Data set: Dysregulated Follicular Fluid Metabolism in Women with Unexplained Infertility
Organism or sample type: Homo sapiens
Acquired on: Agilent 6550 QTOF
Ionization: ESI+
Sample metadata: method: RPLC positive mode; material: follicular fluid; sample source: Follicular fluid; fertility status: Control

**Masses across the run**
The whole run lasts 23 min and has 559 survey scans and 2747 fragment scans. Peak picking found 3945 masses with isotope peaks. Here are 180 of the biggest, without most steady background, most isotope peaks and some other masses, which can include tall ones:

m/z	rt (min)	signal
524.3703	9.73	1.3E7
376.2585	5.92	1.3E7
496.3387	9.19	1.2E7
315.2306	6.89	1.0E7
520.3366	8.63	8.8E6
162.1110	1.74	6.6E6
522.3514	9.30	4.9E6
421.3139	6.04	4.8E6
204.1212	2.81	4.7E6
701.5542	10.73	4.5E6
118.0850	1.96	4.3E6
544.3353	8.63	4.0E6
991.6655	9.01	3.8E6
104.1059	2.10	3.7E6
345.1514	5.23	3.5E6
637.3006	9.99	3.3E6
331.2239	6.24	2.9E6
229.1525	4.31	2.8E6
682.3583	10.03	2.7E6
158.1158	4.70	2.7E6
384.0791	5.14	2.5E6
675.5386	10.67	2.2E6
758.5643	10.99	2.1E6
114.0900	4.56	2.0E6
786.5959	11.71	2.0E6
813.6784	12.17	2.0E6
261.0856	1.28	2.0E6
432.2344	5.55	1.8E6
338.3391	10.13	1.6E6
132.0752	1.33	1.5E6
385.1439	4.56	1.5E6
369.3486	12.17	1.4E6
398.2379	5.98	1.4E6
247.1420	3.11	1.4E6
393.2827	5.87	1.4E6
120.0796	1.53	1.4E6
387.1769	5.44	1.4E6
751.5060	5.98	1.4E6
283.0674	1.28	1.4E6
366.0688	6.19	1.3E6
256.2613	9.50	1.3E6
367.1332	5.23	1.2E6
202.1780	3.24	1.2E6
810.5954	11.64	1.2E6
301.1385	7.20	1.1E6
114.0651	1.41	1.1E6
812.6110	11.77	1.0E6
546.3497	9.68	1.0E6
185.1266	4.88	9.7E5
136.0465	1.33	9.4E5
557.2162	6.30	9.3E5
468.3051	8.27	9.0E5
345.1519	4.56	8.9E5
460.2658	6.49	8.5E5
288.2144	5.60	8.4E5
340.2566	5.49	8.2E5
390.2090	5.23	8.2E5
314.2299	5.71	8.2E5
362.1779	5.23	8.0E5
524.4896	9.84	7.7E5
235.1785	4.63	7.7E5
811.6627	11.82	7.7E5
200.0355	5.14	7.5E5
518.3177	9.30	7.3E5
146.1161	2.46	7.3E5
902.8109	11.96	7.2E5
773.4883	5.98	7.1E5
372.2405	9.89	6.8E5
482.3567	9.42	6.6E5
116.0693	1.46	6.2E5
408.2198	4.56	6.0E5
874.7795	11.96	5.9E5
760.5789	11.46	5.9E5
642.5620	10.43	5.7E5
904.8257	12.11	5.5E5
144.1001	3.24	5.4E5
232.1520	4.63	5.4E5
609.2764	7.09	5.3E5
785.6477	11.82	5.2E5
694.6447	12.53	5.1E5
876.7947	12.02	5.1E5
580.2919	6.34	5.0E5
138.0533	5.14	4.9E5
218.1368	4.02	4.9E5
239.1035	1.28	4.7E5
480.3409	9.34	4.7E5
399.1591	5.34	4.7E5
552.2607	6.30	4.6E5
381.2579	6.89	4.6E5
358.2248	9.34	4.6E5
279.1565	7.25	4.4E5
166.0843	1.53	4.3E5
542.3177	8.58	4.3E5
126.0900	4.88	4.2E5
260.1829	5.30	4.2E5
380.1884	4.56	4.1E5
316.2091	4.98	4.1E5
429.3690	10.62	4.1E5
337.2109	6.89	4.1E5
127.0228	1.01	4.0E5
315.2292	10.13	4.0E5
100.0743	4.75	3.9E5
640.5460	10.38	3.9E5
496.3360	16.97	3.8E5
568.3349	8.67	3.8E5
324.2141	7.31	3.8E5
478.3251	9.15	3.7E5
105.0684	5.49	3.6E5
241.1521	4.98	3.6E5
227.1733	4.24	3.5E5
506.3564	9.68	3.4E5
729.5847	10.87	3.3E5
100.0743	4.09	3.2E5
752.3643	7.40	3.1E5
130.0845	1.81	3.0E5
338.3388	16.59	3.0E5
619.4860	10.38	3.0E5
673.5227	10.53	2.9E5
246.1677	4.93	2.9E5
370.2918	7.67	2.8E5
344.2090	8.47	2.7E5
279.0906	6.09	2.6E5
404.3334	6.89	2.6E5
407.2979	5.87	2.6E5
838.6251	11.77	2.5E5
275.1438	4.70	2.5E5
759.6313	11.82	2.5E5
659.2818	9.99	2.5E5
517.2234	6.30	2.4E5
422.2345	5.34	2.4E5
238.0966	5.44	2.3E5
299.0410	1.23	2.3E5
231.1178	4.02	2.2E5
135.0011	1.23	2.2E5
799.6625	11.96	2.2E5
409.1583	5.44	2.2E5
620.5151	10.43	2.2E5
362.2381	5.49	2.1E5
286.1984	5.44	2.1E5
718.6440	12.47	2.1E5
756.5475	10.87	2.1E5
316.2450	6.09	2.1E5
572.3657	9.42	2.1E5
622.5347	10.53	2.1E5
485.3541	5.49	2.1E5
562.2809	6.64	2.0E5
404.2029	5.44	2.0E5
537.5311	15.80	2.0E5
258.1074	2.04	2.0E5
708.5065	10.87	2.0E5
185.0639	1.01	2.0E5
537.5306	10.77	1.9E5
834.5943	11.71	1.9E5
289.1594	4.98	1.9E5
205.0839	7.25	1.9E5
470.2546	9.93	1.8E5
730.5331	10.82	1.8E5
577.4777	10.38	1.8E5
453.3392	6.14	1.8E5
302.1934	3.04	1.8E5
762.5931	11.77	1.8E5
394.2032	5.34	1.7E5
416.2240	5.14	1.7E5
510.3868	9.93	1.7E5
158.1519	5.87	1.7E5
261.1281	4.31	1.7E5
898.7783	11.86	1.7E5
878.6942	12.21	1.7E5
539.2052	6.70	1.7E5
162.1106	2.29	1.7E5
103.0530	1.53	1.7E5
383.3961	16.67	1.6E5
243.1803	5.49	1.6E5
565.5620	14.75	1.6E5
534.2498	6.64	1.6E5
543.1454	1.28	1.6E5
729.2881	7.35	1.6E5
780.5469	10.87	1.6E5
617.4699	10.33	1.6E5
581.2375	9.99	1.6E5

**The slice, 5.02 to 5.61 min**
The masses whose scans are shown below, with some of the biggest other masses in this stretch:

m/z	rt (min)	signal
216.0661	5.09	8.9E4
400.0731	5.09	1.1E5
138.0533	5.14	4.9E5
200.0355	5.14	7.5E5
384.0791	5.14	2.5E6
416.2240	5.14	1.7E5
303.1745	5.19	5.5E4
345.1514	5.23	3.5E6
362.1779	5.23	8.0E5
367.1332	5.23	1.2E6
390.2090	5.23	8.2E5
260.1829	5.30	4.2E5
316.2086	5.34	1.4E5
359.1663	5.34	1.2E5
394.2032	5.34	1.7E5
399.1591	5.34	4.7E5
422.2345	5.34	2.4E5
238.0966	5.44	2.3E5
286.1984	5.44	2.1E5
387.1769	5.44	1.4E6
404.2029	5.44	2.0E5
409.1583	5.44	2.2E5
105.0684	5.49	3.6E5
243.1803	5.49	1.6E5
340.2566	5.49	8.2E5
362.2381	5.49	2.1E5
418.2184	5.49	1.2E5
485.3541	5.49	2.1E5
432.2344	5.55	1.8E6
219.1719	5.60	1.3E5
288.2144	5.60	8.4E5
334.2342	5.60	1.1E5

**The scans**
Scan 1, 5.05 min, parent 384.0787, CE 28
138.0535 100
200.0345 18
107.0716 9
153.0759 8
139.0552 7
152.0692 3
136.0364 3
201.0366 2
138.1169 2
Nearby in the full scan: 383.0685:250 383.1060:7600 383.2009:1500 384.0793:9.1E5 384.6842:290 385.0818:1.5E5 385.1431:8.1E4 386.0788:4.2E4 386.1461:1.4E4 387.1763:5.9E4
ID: C16H15F2N3O4S, seen as [M+H]+. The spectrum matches Pantoprazole, COc1ccnc(CS(=O)c2nc3ccc(OC(F)F)cc3[nH]2)c1OC (MSI level 2). (Benzimidazoles)

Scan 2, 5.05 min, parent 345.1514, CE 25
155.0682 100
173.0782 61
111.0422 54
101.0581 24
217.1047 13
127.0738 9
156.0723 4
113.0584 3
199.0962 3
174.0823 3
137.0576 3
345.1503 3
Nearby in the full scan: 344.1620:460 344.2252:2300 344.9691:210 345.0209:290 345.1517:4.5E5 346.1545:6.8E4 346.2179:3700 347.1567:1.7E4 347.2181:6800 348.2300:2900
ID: Tentative composition C16H25O8+. Confidence 0.67.
Fragment ions: m/z 101.0581 C5H9O2+; m/z 111.0422 C6H7O2+; m/z 127.0738 C7H11O2+; m/z 155.0682 C8H11O3+; m/z 173.0782 C8H13O4+; m/z 217.1047 C10H17O5+; m/z 345.1503 C16H25O8+ (precursor)

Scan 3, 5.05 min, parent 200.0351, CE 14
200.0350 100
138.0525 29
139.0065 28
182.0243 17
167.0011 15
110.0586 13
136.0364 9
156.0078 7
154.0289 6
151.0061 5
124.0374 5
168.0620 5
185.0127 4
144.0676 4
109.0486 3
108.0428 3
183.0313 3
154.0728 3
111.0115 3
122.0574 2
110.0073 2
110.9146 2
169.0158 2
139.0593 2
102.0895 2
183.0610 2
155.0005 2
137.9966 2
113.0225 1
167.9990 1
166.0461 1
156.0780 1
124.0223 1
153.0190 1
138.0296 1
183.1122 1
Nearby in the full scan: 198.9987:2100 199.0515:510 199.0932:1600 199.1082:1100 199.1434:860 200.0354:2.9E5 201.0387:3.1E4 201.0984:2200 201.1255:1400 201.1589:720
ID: Elutes with scan 1, which has this ion among its fragments, so it may be a piece formed before the scan. Going by this scan only: Composition C8H10NO3S+; not identified further. Confidence 0.99.
Fragment ions: m/z 108.0428 C6H6NO+ (loss of C2H4O2S); m/z 110.0586 C6H8NO+ (loss of C2H2O2S); m/z 113.0225 C5H5O3+ (loss of C3H5NS); m/z 124.0374 C6H6NO2+ (loss of C2H4OS); m/z 138.0525 C7H8NO2+ (loss of CH2OS); m/z 139.0065 C6H5NOS+•; m/z 151.0061 C7H5NOS+•; m/z 167.0011 C7H5NO2S+•; m/z 182.0243 C8H8NO2S+ (loss of H2O); m/z 185.0127 C7H7NO3S+•; m/z 200.0350 C8H10NO3S+ (precursor)

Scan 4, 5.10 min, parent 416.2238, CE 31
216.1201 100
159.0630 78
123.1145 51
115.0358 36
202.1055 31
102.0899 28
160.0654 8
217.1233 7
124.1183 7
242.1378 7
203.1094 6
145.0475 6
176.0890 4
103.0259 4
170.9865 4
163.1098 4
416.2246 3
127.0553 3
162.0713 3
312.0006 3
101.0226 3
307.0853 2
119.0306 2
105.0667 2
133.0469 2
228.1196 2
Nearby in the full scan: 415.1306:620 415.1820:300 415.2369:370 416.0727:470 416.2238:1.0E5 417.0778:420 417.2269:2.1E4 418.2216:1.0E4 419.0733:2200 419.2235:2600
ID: Ion C20H34NO8+, likely [M+H]+ of C20H33NO8; structure open. Confidence 0.97.
Structure candidates for C20H33NO8 [M+H]+, most likely first: COC(=O)CCC(=O)OCCN1C(C)(C)CC(OC(=O)CCC(=O)O)CC1(C)C (in silico): 0.17; other: 0.83
Fragment ions: m/z 102.0899 C5H12NO+; m/z 123.1145 C9H15+; m/z 145.0475 C6H9O4+; m/z 159.0630 C7H11O4+; m/z 176.0890 C7H14NO4+; m/z 202.1055 C9H16NO4+; m/z 216.1201 C10H18NO4+; m/z 416.2246 C20H34NO8+ (precursor)

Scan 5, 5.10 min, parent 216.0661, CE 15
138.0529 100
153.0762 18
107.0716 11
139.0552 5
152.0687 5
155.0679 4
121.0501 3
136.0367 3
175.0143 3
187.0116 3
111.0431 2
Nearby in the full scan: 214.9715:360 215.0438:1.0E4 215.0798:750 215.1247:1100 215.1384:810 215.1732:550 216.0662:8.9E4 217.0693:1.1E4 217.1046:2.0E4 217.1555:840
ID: Tentatively 3,4-dimethoxy-2-(methylsulfinylmethyl)pyridine, COc1ccnc(CS(C)=O)c1OC (C9H13NO3S, [M+H]+). Confidence 0.60. Likely class: Pyridines and derivatives.
Structure candidates for C9H13NO3S [M+H]+, most likely first: 3,4-dimethoxy-2-(methylsulfinylmethyl)pyridine, COc1ccnc(CS(C)=O)c1OC: 0.60; other: 0.40
Fragment ions: m/z 107.0716 C7H9N+•; m/z 138.0529 C7H8NO2+ (loss of C2H6OS); m/z 152.0687 C8H10NO2+ (loss of CH4OS); m/z 153.0762 C8H11NO2+•; m/z 155.0679 C8H11O3+ (loss of CH3NS)

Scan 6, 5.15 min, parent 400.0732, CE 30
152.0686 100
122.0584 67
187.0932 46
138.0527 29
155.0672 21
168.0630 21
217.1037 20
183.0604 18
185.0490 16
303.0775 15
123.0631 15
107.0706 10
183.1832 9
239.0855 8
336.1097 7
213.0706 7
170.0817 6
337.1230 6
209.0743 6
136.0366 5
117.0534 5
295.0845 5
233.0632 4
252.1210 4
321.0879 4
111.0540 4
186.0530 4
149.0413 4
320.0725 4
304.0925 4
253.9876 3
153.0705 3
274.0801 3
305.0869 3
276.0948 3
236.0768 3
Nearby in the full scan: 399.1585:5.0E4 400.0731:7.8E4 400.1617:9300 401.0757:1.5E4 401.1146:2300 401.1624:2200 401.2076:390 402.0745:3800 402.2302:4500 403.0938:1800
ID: Tentatively COc1ccnc(CS(=O)(=O)c2nc3ccc(OC(F)F)cc3[nH]2)c1OC (C16H15F2N3O5S, [M+H]+). Confidence 0.53. Likely class: Benzimidazoles.
Structure candidates for C16H15F2N3O5S [M+H]+, most likely first: COc1ccnc(CS(=O)(=O)c2nc3ccc(OC(F)F)cc3[nH]2)c1OC: 0.53; other: 0.47
Fragment ions: m/z 111.0540 C5H7N2O+; m/z 117.0534 C5H9O3+; m/z 122.0584 C7H8NO+; m/z 138.0527 C7H8NO2+; m/z 149.0413 C6H10FOS+; m/z 152.0686 C8H10NO2+; m/z 155.0672 C6H9N3O2+•; m/z 183.0604 C10H9F2O+; m/z 239.0855 C13H13F2O2+; m/z 295.0845 C14H13F2N2O3+; m/z 336.1097 C16H16F2N3O3+ (loss of O2S)

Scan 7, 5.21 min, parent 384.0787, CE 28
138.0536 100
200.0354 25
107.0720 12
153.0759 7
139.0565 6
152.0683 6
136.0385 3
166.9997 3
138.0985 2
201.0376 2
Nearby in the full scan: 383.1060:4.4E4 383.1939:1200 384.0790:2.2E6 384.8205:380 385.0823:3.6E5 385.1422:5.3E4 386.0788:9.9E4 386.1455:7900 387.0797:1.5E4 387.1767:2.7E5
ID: [M+H]+ of Pantoprazole (C16H15F2N3O4S); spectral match. COc1ccnc(CS(=O)c2nc3ccc(OC(F)F)cc3[nH]2)c1OC. Compound class: Benzimidazoles.
Fragment ions: m/z 152.0683 C8H10NO2+ from *Cc1nccc(OC)c1OC

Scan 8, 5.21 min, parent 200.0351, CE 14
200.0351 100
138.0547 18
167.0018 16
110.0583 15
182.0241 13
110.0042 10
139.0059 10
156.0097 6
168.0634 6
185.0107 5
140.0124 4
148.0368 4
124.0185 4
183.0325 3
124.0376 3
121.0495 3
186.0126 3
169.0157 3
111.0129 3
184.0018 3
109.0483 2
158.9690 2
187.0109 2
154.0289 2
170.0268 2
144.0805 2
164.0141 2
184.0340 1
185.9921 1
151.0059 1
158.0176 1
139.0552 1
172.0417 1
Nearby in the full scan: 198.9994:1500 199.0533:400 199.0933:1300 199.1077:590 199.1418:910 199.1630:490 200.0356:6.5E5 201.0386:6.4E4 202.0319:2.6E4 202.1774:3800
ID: Elutes with scan 1, whose fragments include this mass, so it may be a piece formed before the scan. Without that clue: Composition C8H10NO3S+; not identified further. Confidence 0.99.
Fragment ions: m/z 110.0042 C5H4NS+ (loss of C3H6O3); m/z 110.0583 C6H8NO+ (loss of C2H2O2S); m/z 111.0129 C5H5NS+•; m/z 124.0376 C6H6NO2+ (loss of C2H4OS); m/z 148.0368 C8H6NO2+; m/z 156.0097 C6H6NO2S+ (loss of C2H4O); m/z 164.0141 C8H6NOS+ (loss of 2 H2O); m/z 167.0018 C7H5NO2S+•; m/z 168.0634 C8H10NO3+ (loss of S); m/z 172.0417 C7H10NO2S+ (loss of CO); m/z 182.0241 C8H8NO2S+ (loss of H2O); m/z 183.0325 C8H9NO2S+•; m/z 200.0351 C8H10NO3S+ (precursor)

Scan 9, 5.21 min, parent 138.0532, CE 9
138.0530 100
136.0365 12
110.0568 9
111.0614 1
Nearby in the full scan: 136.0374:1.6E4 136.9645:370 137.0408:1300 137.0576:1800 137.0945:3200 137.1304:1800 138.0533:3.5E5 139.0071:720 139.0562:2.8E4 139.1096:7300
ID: Comes out with scan 1, which has this ion among its fragments, so it may be a piece formed before the scan. From this scan alone: Composition C7H8NO2+; not identified further. This scan alone may not settle the call.

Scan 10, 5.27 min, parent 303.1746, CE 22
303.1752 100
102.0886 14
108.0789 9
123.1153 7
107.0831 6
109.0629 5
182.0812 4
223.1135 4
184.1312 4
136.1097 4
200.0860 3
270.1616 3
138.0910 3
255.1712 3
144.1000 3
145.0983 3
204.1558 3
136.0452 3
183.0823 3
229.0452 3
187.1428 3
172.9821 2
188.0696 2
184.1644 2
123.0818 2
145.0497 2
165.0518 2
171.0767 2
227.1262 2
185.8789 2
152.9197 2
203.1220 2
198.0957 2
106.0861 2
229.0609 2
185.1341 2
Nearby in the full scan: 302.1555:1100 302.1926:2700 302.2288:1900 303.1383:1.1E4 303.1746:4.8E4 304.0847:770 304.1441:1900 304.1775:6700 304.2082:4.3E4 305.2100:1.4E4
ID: Tentative composition C11H23N6O4+. The call may need more than this one scan. Confidence 0.70.
Fragment ions: m/z 108.0789 C7H10N+; m/z 109.0629 C7H9O+; m/z 144.1000 C7H14NO2+; m/z 145.0497 C7H5N4+; m/z 171.0767 C10H9N3+•; m/z 187.1428 C9H19N2O2+; m/z 198.0957 C7H12N5O2+; m/z 203.1220 C6H15N6O2+; m/z 303.1752 C11H23N6O4+ (precursor)

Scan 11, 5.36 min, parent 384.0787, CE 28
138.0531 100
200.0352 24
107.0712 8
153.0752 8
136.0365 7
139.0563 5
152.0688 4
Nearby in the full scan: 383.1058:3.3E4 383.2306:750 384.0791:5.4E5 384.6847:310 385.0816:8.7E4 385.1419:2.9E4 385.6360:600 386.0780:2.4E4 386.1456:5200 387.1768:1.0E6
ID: Neutral formula C16H15F2N3O4S ([M+H]+); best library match Pantoprazole, SMILES COc1ccnc(CS(=O)c2nc3ccc(OC(F)F)cc3[nH]2)c1OC. Compound class: Organoheterocyclic compounds / Benzimidazoles.
Fragment ions: m/z 138.0531 C7H8NO2+ from *c1nccc(OC)c1OC; m/z 152.0688 C8H10NO2+ from *Cc1nccc(OC)c1OC

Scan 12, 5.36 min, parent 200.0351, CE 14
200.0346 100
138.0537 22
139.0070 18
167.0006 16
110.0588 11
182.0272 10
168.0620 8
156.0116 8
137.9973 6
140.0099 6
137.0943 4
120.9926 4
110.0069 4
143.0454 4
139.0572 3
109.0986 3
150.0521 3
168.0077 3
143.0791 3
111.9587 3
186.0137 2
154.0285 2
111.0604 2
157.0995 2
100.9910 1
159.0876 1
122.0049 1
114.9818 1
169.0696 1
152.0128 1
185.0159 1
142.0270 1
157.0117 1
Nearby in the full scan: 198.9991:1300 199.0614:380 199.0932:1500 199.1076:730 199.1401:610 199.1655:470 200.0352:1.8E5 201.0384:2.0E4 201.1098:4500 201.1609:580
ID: This mass peaks at the same time as that of scan 1, which has this ion among its fragments, so it may be a piece formed before the scan. Going by this scan only: Tentative composition C8H10NO3S+. The call may need more than this one scan.

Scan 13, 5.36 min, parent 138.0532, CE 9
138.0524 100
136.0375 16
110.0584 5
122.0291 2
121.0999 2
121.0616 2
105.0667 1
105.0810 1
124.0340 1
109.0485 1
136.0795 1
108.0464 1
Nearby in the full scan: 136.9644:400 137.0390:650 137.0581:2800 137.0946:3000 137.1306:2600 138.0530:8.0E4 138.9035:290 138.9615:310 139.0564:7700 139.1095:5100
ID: This mass peaks at the same time as that of scan 1, which has this ion among its fragments, so it may be a piece broken off in the ion source. Without that clue: Composition C7H8NO2+; not identified further. May be an in-source fragment.

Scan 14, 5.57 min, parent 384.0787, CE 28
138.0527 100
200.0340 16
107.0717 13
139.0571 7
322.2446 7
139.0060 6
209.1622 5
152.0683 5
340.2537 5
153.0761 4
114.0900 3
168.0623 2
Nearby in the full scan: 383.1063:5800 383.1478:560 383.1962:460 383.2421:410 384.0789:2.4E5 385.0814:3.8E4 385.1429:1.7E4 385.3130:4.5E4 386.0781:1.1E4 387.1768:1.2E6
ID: Tentative: Pantoprazole (C16H15F2N3O4S, [M+H]+), COc1ccnc(CS(=O)c2nc3ccc(OC(F)F)cc3[nH]2)c1OC, or a close isomer. (Organoheterocyclic compounds > Benzimidazoles).
Fragment ions: m/z 107.0717 C7H9N+•; m/z 138.0527 C7H8NO2+; m/z 152.0683 C8H10NO2+

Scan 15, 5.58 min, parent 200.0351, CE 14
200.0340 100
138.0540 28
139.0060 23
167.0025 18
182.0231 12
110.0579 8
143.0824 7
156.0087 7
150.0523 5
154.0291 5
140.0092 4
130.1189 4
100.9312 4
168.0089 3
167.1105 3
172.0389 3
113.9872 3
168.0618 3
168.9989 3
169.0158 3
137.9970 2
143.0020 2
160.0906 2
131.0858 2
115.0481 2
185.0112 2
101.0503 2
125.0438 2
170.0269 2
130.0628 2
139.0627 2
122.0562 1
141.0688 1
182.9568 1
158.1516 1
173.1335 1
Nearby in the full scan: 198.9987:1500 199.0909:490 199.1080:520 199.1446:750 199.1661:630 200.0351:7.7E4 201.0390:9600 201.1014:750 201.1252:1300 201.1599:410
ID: This mass peaks at the same time as that of scan 1, whose fragments include this mass, so it may be a piece formed before the scan. From this scan alone: Tentative composition C8H10NO3S+. The call may need more than this one scan. Confidence 0.83.
Fragment ions: m/z 110.0579 C6H8NO+ (loss of C2H2O2S); m/z 138.0540 C7H8NO2+ (loss of CH2OS); m/z 150.0523 C8H8NO2+ (loss of H2OS); m/z 156.0087 C6H6NO2S+ (loss of C2H4O); m/z 167.0025 C7H5NO2S+•; m/z 168.0089 C7H6NO2S+ (loss of CH4O); m/z 200.0340 C8H10NO3S+ (precursor)

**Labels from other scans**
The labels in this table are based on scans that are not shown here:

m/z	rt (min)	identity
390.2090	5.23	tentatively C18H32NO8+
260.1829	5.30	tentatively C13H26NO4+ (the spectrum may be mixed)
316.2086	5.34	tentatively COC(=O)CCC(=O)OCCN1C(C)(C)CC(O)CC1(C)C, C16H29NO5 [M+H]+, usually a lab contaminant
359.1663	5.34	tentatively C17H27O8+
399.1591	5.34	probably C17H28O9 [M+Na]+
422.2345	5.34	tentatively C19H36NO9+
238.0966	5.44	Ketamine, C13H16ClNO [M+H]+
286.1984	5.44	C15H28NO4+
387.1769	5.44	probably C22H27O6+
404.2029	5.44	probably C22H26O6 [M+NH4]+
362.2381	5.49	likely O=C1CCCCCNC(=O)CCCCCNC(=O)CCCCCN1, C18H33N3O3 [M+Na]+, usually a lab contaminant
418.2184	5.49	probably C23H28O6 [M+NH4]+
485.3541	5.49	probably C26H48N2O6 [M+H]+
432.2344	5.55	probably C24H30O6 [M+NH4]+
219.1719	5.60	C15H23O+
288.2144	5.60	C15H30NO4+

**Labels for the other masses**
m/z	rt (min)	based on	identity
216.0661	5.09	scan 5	tentatively 3,4-dimethoxy-2-(methylsulfinylmethyl)pyridine, C9H13NO3S [M+H]+
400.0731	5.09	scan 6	tentatively COc1ccnc(CS(=O)(=O)c2nc3ccc(OC(F)F)cc3[nH]2)c1OC, C16H15F2N3O5S [M+H]+
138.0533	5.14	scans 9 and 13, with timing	C7H8NO2+, probably an in-source fragment of the molecule that gives 384.0791 (putatively Pantoprazole)
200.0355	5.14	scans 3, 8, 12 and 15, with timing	C8H10NO3S+, probably an in-source fragment of the molecule that gives 384.0791 (putatively Pantoprazole)
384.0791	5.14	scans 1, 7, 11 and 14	putatively Pantoprazole, C16H15F2N3O4S [M+H]+
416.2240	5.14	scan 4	probably C20H33NO8 [M+H]+
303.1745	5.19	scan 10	tentatively C11H23N6O4+
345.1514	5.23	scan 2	tentatively C16H25O8+, which with 367.1332 and 362.1779 fits [M+H]+ of C16H24O8
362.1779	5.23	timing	probably [M+NH4]+ of the molecule that gives 345.1514 (tentatively C16H24O8)
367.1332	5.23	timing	probably [M+Na]+ of the molecule that gives 345.1514 (tentatively C16H24O8)
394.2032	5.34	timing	probably [M+NH4]+ of the molecule that gives 399.1591 (C17H28O9)
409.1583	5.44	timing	probably [M+Na]+ of the molecule that gives 404.2029 (C22H26O6)
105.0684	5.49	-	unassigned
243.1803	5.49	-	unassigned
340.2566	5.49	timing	probably [M+H]+ of the molecule that gives 362.2381 (likely O=C1CCCCCNC(=O)CCCCCNC(=O)CCCCCN1), usually a lab contaminant
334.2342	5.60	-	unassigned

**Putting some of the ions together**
- At 5.14 min, 3 masses probably come from one molecule, putatively Pantoprazole (C16H15F2N3O4S): 384.0791 [M+H]+, 138.0533 fragment and 200.0355 fragment.
- At 5.23 min, 3 masses probably come from one molecule, C16H24O8: 345.1514 [M+H]+, 367.1332 [M+Na]+ and 362.1779 [M+NH4]+.
- At 5.34 min, 2 masses probably come from one molecule, C17H28O9: 399.1591 [M+Na]+ and 394.2032 [M+NH4]+.
- At 5.44 min, 2 masses probably come from one molecule, C22H26O6: 404.2029 [M+NH4]+ and 409.1583 [M+Na]+.
- At 5.49 min, 2 masses probably come from one molecule, likely O=C1CCCCCNC(=O)CCCCCNC(=O)CCCCCN1 (C18H33N3O3), usually a lab contaminant: 362.2381 [M+Na]+ and 340.2566 [M+H]+.